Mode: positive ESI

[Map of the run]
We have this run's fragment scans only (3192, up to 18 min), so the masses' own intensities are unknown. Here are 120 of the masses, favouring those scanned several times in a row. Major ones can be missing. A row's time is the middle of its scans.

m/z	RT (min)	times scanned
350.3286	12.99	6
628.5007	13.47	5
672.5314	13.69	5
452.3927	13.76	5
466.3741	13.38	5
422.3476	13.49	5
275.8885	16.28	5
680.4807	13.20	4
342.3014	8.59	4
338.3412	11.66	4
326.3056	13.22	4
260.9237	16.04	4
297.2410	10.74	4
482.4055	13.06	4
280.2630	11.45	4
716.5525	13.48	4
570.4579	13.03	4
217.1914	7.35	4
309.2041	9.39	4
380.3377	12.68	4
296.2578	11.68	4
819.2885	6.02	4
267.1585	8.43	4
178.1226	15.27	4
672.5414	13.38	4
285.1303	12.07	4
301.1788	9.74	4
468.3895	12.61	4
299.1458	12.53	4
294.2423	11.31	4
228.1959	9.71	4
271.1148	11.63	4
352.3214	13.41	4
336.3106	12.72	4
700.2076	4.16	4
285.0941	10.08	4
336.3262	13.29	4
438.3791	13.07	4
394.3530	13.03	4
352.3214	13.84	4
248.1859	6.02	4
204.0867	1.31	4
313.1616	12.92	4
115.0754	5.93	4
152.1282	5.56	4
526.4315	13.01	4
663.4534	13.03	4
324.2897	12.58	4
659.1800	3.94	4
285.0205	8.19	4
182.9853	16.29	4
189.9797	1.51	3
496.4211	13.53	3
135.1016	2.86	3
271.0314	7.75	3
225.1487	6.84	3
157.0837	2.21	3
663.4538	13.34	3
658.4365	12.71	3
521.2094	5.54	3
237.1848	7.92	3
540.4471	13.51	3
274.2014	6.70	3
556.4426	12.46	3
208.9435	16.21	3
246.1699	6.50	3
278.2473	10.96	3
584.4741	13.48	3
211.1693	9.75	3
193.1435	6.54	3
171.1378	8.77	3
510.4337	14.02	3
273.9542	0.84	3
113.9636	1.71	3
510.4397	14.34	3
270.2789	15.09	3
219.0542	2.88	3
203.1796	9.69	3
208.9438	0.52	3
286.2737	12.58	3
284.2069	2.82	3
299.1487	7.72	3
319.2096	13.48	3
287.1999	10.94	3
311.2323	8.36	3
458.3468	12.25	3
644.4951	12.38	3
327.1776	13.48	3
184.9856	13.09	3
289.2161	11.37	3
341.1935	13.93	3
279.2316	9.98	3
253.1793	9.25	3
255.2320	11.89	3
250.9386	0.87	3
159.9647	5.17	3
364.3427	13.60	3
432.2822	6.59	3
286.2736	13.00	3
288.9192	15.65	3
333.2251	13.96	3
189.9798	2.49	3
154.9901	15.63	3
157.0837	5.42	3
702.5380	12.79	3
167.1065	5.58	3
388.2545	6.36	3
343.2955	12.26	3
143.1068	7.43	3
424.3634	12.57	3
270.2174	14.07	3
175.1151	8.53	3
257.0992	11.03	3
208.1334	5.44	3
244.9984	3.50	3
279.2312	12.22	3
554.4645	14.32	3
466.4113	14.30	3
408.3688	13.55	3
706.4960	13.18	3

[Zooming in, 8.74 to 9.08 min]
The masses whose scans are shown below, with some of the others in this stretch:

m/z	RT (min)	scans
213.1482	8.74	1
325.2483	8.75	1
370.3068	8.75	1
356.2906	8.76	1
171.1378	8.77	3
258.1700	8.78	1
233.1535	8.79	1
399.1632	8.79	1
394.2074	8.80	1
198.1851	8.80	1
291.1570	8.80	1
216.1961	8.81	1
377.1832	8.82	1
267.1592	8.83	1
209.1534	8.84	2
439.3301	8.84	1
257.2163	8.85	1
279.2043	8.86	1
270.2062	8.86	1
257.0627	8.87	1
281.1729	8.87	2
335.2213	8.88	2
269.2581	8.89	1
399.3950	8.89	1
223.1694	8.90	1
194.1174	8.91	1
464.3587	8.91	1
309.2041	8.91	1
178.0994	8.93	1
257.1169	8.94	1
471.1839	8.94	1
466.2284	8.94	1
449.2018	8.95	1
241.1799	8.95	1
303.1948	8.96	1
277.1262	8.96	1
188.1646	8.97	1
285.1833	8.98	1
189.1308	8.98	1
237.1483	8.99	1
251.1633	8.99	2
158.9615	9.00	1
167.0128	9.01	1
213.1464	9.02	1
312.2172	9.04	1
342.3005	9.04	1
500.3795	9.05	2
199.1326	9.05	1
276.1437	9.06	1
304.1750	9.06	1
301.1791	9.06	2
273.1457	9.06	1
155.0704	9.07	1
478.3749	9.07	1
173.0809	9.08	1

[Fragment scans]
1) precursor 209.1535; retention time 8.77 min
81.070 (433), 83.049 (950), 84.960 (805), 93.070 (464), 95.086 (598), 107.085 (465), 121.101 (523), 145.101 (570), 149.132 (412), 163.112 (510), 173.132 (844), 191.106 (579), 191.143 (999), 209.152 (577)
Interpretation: Ion formula C13H21O2+; adduct and structure open.
Peak formulas, by exact mass: 209.152 C13H21O2+ precursor; 191.143 C13H19O+ loss of H2O; 173.132 C13H17+ loss of 2 H2O; 163.112 C11H15O+ loss of C2H6O; 149.132 C11H17+ loss of C2H4O2; 145.101 C11H13+; 121.101 C9H13+ loss of C4H8O2; 107.085 C8H11+; 95.086 C7H11+; 93.070 C7H9+; 83.049 C5H7O+; 81.070 C6H9+

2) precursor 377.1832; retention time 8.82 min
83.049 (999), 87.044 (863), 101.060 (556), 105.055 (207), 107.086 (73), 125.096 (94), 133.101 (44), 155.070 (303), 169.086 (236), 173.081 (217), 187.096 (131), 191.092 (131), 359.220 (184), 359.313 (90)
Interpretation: By mass alone: 125.096 C8H13O+, 107.086 C8H11+, 105.055 C4H9O3+, 87.044 C4H7O2+, 83.049 C5H7O+.

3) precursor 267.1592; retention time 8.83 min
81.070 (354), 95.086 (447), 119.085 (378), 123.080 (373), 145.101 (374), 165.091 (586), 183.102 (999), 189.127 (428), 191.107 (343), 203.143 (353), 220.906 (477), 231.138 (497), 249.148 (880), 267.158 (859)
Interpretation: Ion formula C15H23O4+; adduct and structure open.
Peak formulas, by exact mass: 267.158 C15H23O4+ precursor; 249.148 C15H21O3+ loss of H2O; 231.138 C15H19O2+ loss of 2 H2O; 203.143 C14H19O+ loss of CH2O2 + H2O; 191.107 C12H15O2+ loss of C3H8O2; 189.127 C13H17O+ loss of C2H6O3; 183.102 C10H15O3+ loss of C5H8O; 165.091 C10H13O2+; 145.101 C11H13+; 123.080 C8H11O+; 119.085 C9H11+; 95.086 C7H11+; 81.070 C6H9+

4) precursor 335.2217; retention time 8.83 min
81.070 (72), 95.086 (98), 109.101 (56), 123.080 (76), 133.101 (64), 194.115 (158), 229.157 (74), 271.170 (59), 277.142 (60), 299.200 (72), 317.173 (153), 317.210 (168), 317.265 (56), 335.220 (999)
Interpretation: Ion formula C20H31O4+; adduct and structure open.
Ranked candidates for C20H32O5 [M+H-H2O]+: Prostaglandin H2, CCCCCC(O)C=CC1C2CC(OO2)C1CC=CCCCC(=O)O, p=10%; other, p=90%
Peak formulas, by exact mass: 335.220 C20H31O4+ precursor; 317.210 C20H29O3+ loss of H2O; 299.200 C20H27O2+ loss of 2 H2O; 277.142 C16H21O4+ loss of C4H10; 271.170 C18H23O2+; 133.101 C10H13+; 123.080 C8H11O+; 109.101 C8H13+; 95.086 C7H11+; 81.070 C6H9+

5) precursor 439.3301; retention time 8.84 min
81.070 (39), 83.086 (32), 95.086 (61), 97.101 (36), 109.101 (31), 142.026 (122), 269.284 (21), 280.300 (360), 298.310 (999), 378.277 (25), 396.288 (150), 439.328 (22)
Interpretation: Mass differences fit C2H8NO4P to 298.310. By mass alone: 95.086 C7H11+.

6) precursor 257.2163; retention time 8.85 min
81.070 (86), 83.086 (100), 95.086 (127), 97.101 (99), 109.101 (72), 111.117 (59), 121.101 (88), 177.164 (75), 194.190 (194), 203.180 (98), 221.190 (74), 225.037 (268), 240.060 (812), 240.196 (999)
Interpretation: Not annotated.

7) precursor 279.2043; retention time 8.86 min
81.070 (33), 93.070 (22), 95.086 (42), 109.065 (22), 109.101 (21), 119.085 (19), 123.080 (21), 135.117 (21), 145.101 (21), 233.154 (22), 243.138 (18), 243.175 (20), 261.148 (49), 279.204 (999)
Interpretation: Ion formula C14H28N2NaO2+; adduct and structure open. Likely class: Fatty Acyls. Another ion of the same compound would help confirm this.
Peak formulas, by exact mass: 279.204 C14H28N2NaO2+ precursor; 145.101 C11H13+; 135.117 C10H15+; 123.080 C8H11O+; 119.085 C9H11+; 109.101 C8H13+; 109.065 C7H9O+; 95.086 C7H11+; 93.070 C7H9+; 81.070 C6H9+

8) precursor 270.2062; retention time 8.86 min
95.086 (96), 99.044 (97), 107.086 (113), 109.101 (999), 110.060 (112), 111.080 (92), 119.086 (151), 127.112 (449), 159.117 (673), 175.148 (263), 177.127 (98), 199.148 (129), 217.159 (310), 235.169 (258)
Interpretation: Ion formula C15H28NO3+; adduct and structure open.
Peak formulas, by exact mass: 235.169 C15H23O2+ loss of H2O + NH3; 217.159 C15H21O+ loss of 2 H2O + NH3; 199.148 C15H19+; 177.127 C12H17O+; 175.148 C13H19+; 159.117 C12H15+; 127.112 C8H15O+; 119.086 C9H11+; 111.080 C7H11O+; 109.101 C8H13+; 107.086 C8H11+; 99.044 C5H7O2+; 95.086 C7H11+

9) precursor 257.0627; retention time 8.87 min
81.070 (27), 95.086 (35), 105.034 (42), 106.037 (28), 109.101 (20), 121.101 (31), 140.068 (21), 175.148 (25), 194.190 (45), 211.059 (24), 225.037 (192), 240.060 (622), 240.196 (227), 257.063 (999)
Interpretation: Mass differences fit CH4O to 225.037.

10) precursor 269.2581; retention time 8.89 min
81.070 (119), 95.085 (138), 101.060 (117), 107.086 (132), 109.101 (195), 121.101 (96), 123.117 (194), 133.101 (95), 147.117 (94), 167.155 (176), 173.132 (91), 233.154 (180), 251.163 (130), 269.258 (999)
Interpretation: By mass alone: 167.155 C10H19N2+, 123.117 C9H15+, 109.101 C8H13+, 95.085 C7H11+, 81.070 C6H9+.

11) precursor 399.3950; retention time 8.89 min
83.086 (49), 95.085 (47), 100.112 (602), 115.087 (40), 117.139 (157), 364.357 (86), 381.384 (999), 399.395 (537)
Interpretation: C24H51N2O2+; most likely C24H50N2O2 as [M+H]+. No structure assigned. Likely class: Fatty Acyls.
Peak formulas, by exact mass: 399.395 C24H51N2O2+ precursor; 381.384 C24H49N2O+ loss of H2O; 364.357 C24H46NO+ loss of H2O + NH3; 117.139 C6H17N2+; 115.087 C5H11N2O+; 100.112 C6H14N+; 95.085 C7H11+; 83.086 C6H11+

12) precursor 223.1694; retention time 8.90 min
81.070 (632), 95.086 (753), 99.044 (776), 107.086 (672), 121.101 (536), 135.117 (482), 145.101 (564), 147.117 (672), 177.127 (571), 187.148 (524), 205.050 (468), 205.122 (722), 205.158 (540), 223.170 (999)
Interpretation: C14H23O2+; most likely C14H22O2 as [M+H]+. No structure assigned.
Peak formulas, by exact mass: 223.170 C14H23O2+ precursor; 205.158 C14H21O+ loss of H2O; 187.148 C14H19+ loss of 2 H2O; 177.127 C12H17O+ loss of C2H6O; 147.117 C11H15+ loss of C3H8O2; 145.101 C11H13+; 135.117 C10H15+ loss of C4H8O2; 121.101 C9H13+; 107.086 C8H11+; 99.044 C5H7O2+; 95.086 C7H11+; 81.070 C6H9+

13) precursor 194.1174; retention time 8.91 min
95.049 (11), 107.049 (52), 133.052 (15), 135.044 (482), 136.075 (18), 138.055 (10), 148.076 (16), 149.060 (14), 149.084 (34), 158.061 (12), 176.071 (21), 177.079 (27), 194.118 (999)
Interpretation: Ion formula C11H16NO2+; adduct and structure open.
Peak formulas, by exact mass: 194.118 C11H16NO2+ precursor; 135.044 C8H7O2+ loss of C3H9N; 107.049 C7H7O+ loss of C4H9NO

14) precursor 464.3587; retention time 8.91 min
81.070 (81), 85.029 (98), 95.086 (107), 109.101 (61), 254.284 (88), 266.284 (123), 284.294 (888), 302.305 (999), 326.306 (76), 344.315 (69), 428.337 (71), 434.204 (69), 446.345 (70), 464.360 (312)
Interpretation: Tentatively the lipid HexSPB 18:0;O2 (C24H49NO7, [M+H]+).
Peak formulas, by exact mass: 464.360 C24H50NO7+ precursor; 428.337 C24H46NO5+ loss of 2 H2O; 344.315 C20H42NO3+; 326.306 C20H40NO2+; 302.305 C18H40NO2+; 284.294 C18H38NO+; 266.284 C18H36N+; 254.284 C17H36N+; 109.101 C8H13+; 95.086 C7H11+; 85.029 C4H5O2+; 81.070 C6H9+

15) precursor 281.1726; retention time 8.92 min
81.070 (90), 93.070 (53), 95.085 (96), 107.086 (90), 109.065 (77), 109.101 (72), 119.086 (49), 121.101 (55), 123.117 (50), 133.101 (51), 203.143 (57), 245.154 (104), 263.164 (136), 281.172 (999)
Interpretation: By mass alone: 123.117 C9H15+, 121.101 C9H13+, 109.101 C8H13+, 95.085 C7H11+, 81.070 C6H9+.

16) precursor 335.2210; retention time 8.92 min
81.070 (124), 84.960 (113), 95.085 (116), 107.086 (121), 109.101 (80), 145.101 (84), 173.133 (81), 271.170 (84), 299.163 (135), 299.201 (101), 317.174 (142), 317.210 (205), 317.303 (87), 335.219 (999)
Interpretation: C20H31O4+; most likely C20H30O4 as [M+H]+. No structure assigned.
Peak formulas, by exact mass: 335.219 C20H31O4+ precursor; 317.210 C20H29O3+ loss of H2O; 299.201 C20H27O2+ loss of 2 H2O; 271.170 C18H23O2+; 173.133 C13H17+; 145.101 C11H13+; 109.101 C8H13+; 107.086 C8H11+; 95.085 C7H11+; 81.070 C6H9+

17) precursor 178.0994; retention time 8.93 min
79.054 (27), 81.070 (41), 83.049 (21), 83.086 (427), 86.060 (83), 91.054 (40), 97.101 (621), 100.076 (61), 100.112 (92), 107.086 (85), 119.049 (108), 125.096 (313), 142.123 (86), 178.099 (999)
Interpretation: Tentatively 8-chlorooctanamide, NC(=O)CCCCCCCCl (C8H16ClNO, [M+H]+). Likely class: Fatty Acyls.
Ranked candidates for C8H16ClNO [M+H]+: 8-chlorooctanamide, NC(=O)CCCCCCCCl, p=64%; other, p=36%
Peak formulas, by exact mass: 178.099 C8H17ClNO+ precursor; 142.123 C8H16NO+ loss of HCl; 100.112 C6H14N+ loss of C2H3ClO; 100.076 C5H10NO+ loss of C3H7Cl; 97.101 C7H13+ loss of CH4ClNO; 86.060 C4H8NO+ loss of C4H9Cl; 83.086 C6H11+ loss of C2H6ClNO; 81.070 C6H9+; 79.054 C6H7+

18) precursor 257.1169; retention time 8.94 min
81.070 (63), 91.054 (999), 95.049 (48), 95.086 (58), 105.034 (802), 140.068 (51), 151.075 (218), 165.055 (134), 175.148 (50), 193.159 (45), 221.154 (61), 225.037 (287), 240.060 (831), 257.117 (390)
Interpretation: C16H17O3+; most likely C16H16O3 as [M+H]+. No structure assigned.
Peak formulas, by exact mass: 257.117 C16H17O3+ precursor; 165.055 C9H9O3+ loss of C7H8; 151.075 C9H11O2+; 105.034 C7H5O+; 95.086 C7H11+; 95.049 C6H7O+; 91.054 C7H7+; 81.070 C6H9+

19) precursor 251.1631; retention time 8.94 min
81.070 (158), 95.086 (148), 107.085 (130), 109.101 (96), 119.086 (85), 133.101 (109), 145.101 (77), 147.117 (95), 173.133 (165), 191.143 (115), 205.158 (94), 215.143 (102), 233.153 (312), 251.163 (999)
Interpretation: Ion formula C15H23O3+; adduct and structure open.
Peak formulas, by exact mass: 251.163 C15H23O3+ precursor; 233.153 C15H21O2+ loss of H2O; 215.143 C15H19O+ loss of 2 H2O; 205.158 C14H21O+ loss of CH2O2; 191.143 C13H19O+ loss of C2H4O2; 173.133 C13H17+ loss of C2H6O3; 147.117 C11H15+; 145.101 C11H13+; 133.101 C10H13+; 119.086 C9H11+; 109.101 C8H13+; 107.085 C8H11+; 95.086 C7H11+; 81.070 C6H9+

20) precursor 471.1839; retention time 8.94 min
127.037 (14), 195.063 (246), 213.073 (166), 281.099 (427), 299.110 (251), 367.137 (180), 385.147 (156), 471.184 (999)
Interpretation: [M+Na]+ of C20H32O11, probably CC(O)CC(=O)OC(C)CC(=O)OC(C)CC(=O)OC(C)CC(=O)OC(C)CC(=O)O. Likely class: Carboxylic acids and derivatives.
Ranked candidates for C20H32O11 [M+Na]+: CC(O)CC(=O)OC(C)CC(=O)OC(C)CC(=O)OC(C)CC(=O)OC(C)CC(=O)O, p=78%; other, p=22%
Peak formulas, by exact mass: 471.184 C20H32NaO11+ precursor; 367.137 C16H24NaO8+; 299.110 C12H20NaO7+; 281.099 C12H18NaO6+; 213.073 C8H14NaO5+; 195.063 C8H12NaO4+

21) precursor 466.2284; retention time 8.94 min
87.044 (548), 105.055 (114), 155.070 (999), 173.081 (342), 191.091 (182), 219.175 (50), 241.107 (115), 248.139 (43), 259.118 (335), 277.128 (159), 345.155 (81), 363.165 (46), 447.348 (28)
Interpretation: Appears at about the same time as scan 20, and the two masses fit one molecule, C20H32O11, as [M+Na]+ there and [M+NH4]+ here. [M+NH4]+ of C20H32O11, probably CC(O)CC(=O)OC(C)CC(=O)OC(C)CC(=O)OC(C)CC(=O)OC(C)CC(=O)O. Likely class: Carboxylic acids and derivatives.
Ranked candidates for C20H32O11 [M+NH4]+: CC(O)CC(=O)OC(C)CC(=O)OC(C)CC(=O)OC(C)CC(=O)OC(C)CC(=O)O, p=74%; other, p=26%
Peak formulas, by exact mass: 363.165 C16H27O9+; 345.155 C16H25O8+; 277.128 C12H21O7+; 259.118 C12H19O6+; 241.107 C12H17O5+; 219.175 C15H23O+; 191.091 C8H15O5+; 173.081 C8H13O4+; 155.070 C8H11O3+; 105.055 C4H9O3+; 87.044 C4H7O2+

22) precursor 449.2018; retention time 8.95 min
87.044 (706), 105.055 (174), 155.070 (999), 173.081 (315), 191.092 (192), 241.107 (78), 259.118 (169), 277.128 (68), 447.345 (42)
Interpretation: Appears at about the same time as scan 20, and together they fit one molecule, C20H32O11, as [M+Na]+ there and [M+H]+ here. Tentatively CC(O)CC(=O)OC(C)CC(=O)OC(C)CC(=O)OC(C)CC(=O)OC(C)CC(=O)O (C20H32O11, [M+H]+). Likely class: Carboxylic acids and derivatives.
Ranked candidates: CC(O)CC(=O)OC(C)CC(=O)OC(C)CC(=O)OC(C)CC(=O)OC(C)CC(=O)O as [M+H]+, p=52%; CC(O)CC(=O)OC(C)CC(=O)OCC(OC(=O)CC(C)OC(=O)CC(C)O)C(O)CO as [M+H-H2O]+, p=6%; CC(O)CC(=O)OC(C)CC(=O)OCC(O)C(O)COC(=O)CC(C)OC(=O)CC(C)O as [M+H-H2O]+, p=5%; CC(O)CC(=O)OC(C)CC(=O)OC(CO)C(CO)OC(=O)CC(C)OC(=O)CC(C)O as [M+H-H2O]+, p=5%; CC(O)CC(=O)OCC(OC(=O)CC(C)O)C(COC(=O)CC(C)O)OC(=O)CC(C)O as [M+H-H2O]+, p=4%; other, p=28%
Peak formulas, by exact mass: 277.128 C12H21O7+; 259.118 C12H19O6+; 241.107 C12H17O5+; 191.092 C8H15O5+; 173.081 C8H13O4+; 155.070 C8H11O3+; 105.055 C4H9O3+; 87.044 C4H7O2+

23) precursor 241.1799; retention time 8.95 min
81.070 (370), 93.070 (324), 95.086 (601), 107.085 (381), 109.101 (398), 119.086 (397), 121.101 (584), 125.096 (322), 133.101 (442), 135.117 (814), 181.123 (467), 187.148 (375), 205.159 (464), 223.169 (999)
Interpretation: Ion formula C14H25O3+; adduct and structure open.
Peak formulas, by exact mass: 223.169 C14H23O2+ loss of H2O; 205.159 C14H21O+ loss of 2 H2O; 187.148 C14H19+ loss of 3 H2O; 181.123 C11H17O2+ loss of C3H8O; 135.117 C10H15+; 125.096 C8H13O+; 121.101 C9H13+; 119.086 C9H11+; 109.101 C8H13+; 107.085 C8H11+; 95.086 C7H11+; 93.070 C7H9+; 81.070 C6H9+

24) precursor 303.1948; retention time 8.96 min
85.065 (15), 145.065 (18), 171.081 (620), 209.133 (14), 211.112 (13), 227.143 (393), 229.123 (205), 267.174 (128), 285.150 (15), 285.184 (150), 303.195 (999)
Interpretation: Ion formula C19H27O3+; adduct and structure open.
Peak formulas, by exact mass: 303.195 C19H27O3+ precursor; 285.184 C19H25O2+ loss of H2O; 267.174 C19H23O+ loss of 2 H2O; 229.123 C15H17O2+ loss of C4H10O; 227.143 C16H19O+ loss of C3H8O2; 171.081 C12H11O+

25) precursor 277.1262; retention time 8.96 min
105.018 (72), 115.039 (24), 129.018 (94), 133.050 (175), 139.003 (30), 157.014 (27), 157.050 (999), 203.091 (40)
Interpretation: Tentative formulas, best first: C10H22NaO7+, score 0.10.

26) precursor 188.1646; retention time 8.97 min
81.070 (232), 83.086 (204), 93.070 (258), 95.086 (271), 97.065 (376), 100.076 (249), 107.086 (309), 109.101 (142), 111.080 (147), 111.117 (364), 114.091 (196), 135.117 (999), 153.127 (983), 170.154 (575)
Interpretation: Ion formula C10H22NO2+; adduct and structure open.
Peak formulas, by exact mass: 170.154 C10H20NO+ loss of H2O; 153.127 C10H17O+ loss of H2O + NH3; 135.117 C10H15+ loss of 2 H2O + NH3; 114.091 C6H12NO+ loss of C4H10O; 111.117 C8H15+ loss of C2H7NO2; 111.080 C7H11O+; 109.101 C8H13+; 107.086 C8H11+; 100.076 C5H10NO+ loss of C5H12O; 97.065 C6H9O+; 95.086 C7H11+; 93.070 C7H9+; 83.086 C6H11+; 81.070 C6H9+

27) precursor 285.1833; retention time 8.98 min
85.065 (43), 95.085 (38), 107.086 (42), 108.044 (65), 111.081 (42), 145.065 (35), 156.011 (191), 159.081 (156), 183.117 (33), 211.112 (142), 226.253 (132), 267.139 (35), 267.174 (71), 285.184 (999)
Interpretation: By mass alone: 107.086 C8H11+, 95.085 C7H11+, 85.065 C5H9O+.

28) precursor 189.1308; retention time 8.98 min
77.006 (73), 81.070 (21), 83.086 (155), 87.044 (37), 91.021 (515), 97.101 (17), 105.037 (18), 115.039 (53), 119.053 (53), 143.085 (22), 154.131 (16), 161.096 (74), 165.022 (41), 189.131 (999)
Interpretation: [M+H]+ of C10H20OS; a weak lead is 1-hydroxysulfanyldec-1-ene, CCCCCCCCC=CSO or something close to it.
Peak formulas, by exact mass: 189.131 C10H21OS+ precursor; 119.053 C5H11OS+ loss of C5H10; 91.021 C3H7OS+ loss of C7H14; 83.086 C6H11+; 81.070 C6H9+; 77.006 C2H5OS+

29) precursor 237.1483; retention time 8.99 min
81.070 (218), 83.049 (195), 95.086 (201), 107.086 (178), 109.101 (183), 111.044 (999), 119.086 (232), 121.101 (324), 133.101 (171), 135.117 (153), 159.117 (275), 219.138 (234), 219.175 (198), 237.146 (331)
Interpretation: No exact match. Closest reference: Walleminone, C=C1CC(O)C(O)C(C)C(=O)CC2C1CC2(C)C ([M+H-H2O]+ 235.1693), shifted by +1.9793 (+O -CH2). That gives C14H21O3+. The scaffold is a hypothesis.
Peak formulas, by exact mass: 237.146 C14H21O3+ precursor; 219.138 C14H19O2+ loss of H2O; 159.117 C12H15+ loss of C2H6O3; 135.117 C10H15+; 133.101 C10H13+; 121.101 C9H13+; 119.086 C9H11+; 111.044 C6H7O2+; 109.101 C8H13+; 107.086 C8H11+; 95.086 C7H11+; 83.049 C5H7O+; 81.070 C6H9+

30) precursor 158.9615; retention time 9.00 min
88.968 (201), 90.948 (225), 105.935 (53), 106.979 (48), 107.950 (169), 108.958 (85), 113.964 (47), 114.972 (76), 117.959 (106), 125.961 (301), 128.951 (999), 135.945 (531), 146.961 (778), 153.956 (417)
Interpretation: Likely salt cluster ion.

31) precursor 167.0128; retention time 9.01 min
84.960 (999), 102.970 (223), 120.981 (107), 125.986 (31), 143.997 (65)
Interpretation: Probably not a sample metabolite as such: calcium adduct ion, CaC5H7N2O2+.

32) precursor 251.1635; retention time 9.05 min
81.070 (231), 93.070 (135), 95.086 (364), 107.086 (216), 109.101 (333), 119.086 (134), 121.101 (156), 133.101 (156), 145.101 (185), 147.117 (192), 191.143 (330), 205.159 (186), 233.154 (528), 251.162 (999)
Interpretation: Tentative: 3a-hydroxy-3,5a,9-trimethyl-2H,3H,3aH,4H,5H,5aH,6H,7H,8H,9bH-naphtho[1,2-b]furan-2-one (C15H22O3, [M+H]+), CC1=C2C3OC(=O)C(C)C3(O)CCC2(C)CCC1, or a close isomer. Compound class: Lipids and lipid-like molecules > Prenol lipids.
Peak formulas, by exact mass: 251.162 C15H23O3+ precursor; 233.154 C15H21O2+ loss of H2O; 205.159 C14H21O+ loss of CH2O2; 147.117 C11H15+; 145.101 C11H13+; 133.101 C10H13+; 121.101 C9H13+; 119.086 C9H11+; 109.101 C8H13+; 107.086 C8H11+; 95.086 C7H11+; 93.070 C7H9+; 81.070 C6H9+

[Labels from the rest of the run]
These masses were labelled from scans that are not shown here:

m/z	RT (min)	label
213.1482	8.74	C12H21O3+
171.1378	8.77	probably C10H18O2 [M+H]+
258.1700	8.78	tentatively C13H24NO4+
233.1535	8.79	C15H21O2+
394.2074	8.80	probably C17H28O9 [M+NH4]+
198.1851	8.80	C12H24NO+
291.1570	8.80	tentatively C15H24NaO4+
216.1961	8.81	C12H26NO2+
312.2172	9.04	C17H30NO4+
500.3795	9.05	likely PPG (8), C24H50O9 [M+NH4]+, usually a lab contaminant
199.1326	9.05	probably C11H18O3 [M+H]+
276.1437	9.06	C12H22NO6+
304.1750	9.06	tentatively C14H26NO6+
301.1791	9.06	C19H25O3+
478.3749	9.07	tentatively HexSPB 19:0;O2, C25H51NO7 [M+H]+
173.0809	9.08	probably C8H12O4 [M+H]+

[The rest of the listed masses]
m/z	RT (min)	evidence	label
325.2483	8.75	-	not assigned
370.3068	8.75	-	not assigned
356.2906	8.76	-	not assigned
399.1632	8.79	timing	probably [M+Na]+ of the molecule that gives 394.2074 (C17H28O9)
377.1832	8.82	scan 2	not assigned
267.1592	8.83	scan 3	C15H23O4+
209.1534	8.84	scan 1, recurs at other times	C13H21O2+ (perhaps background, or a peak's tail)
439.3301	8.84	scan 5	not assigned
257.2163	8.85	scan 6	not assigned
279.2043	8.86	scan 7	probably C14H28N2NaO2+
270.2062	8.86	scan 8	C15H28NO3+
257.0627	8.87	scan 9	not assigned
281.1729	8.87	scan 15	not assigned
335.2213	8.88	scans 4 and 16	probably C20H30O4 [M+H]+
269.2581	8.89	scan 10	not assigned
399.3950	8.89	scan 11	probably C24H50N2O2 [M+H]+
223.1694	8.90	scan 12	probably C14H22O2 [M+H]+
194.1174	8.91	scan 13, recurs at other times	C11H16NO2+ (perhaps background, or a peak's tail)
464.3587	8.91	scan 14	tentatively HexSPB 18:0;O2, C24H49NO7 [M+H]+
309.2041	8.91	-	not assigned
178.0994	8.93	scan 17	tentatively 8-chlorooctanamide, C8H16ClNO [M+H]+
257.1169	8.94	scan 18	probably C16H16O3 [M+H]+
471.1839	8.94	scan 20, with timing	probably [M+Na]+ of the molecule that gives 466.2284 (C20H32O11)
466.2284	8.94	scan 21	likely CC(O)CC(=O)OC(C)CC(=O)OC(C)CC(=O)OC(C)CC(=O)OC(C)CC(=O)O, C20H32O11 [M+NH4]+
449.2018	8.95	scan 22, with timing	probably [M+H]+ of the molecule that gives 466.2284 (C20H32O11)
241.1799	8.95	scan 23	C14H25O3+
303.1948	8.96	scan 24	C19H27O3+
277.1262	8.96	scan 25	not assigned
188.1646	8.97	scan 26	C10H22NO2+
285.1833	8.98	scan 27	not assigned
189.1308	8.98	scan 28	tentatively 1-hydroxysulfanyldec-1-ene or an isomer, C10H20OS [M+H]+
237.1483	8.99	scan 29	C14H21O3+
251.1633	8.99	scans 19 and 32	tentatively 3a-hydroxy-3,5a,9-trimethyl-2H,3H,3aH,4H,5H,5aH,6H,7H,8H,9bH-naphtho[1,2-b]furan-2-one or an isomer, C15H22O3 [M+H]+
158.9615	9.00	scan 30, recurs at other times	probably a salt cluster ion (perhaps background, or a peak's tail)
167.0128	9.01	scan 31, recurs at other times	probably a calcium adduct ion (perhaps background, or a peak's tail)
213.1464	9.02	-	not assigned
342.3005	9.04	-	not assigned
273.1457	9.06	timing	probably [M+Na]+ of the molecule that gives 251.1633 (C15H22O3)
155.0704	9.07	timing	probably [M+H-H2O]+ of the molecule that gives 173.0809 (C8H12O4)

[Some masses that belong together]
- At 8.80 min, 2 masses probably come from one molecule, C17H28O9: 394.2074 [M+NH4]+ and 399.1632 [M+Na]+.
- At 8.94 min, 3 masses probably come from one molecule, likely CC(O)CC(=O)OC(C)CC(=O)OC(C)CC(=O)OC(C)CC(=O)OC(C)CC(=O)O (C20H32O11): 466.2284 [M+NH4]+, 449.2018 [M+H]+ and 471.1839 [M+Na]+.
- At 8.99 min, 2 masses probably come from one molecule, tentatively 3a-hydroxy-3,5a,9-trimethyl-2H,3H,3aH,4H,5H,5aH,6H,7H,8H,9bH-naphtho[1,2-b]furan-2-one or an isomer (C15H22O3): 251.1633 [M+H]+ and 273.1457 [M+Na]+.
- At 9.08 min, 2 masses probably come from one molecule, C8H12O4: 173.0809 [M+H]+ and 155.0704 [M+H-H2O]+.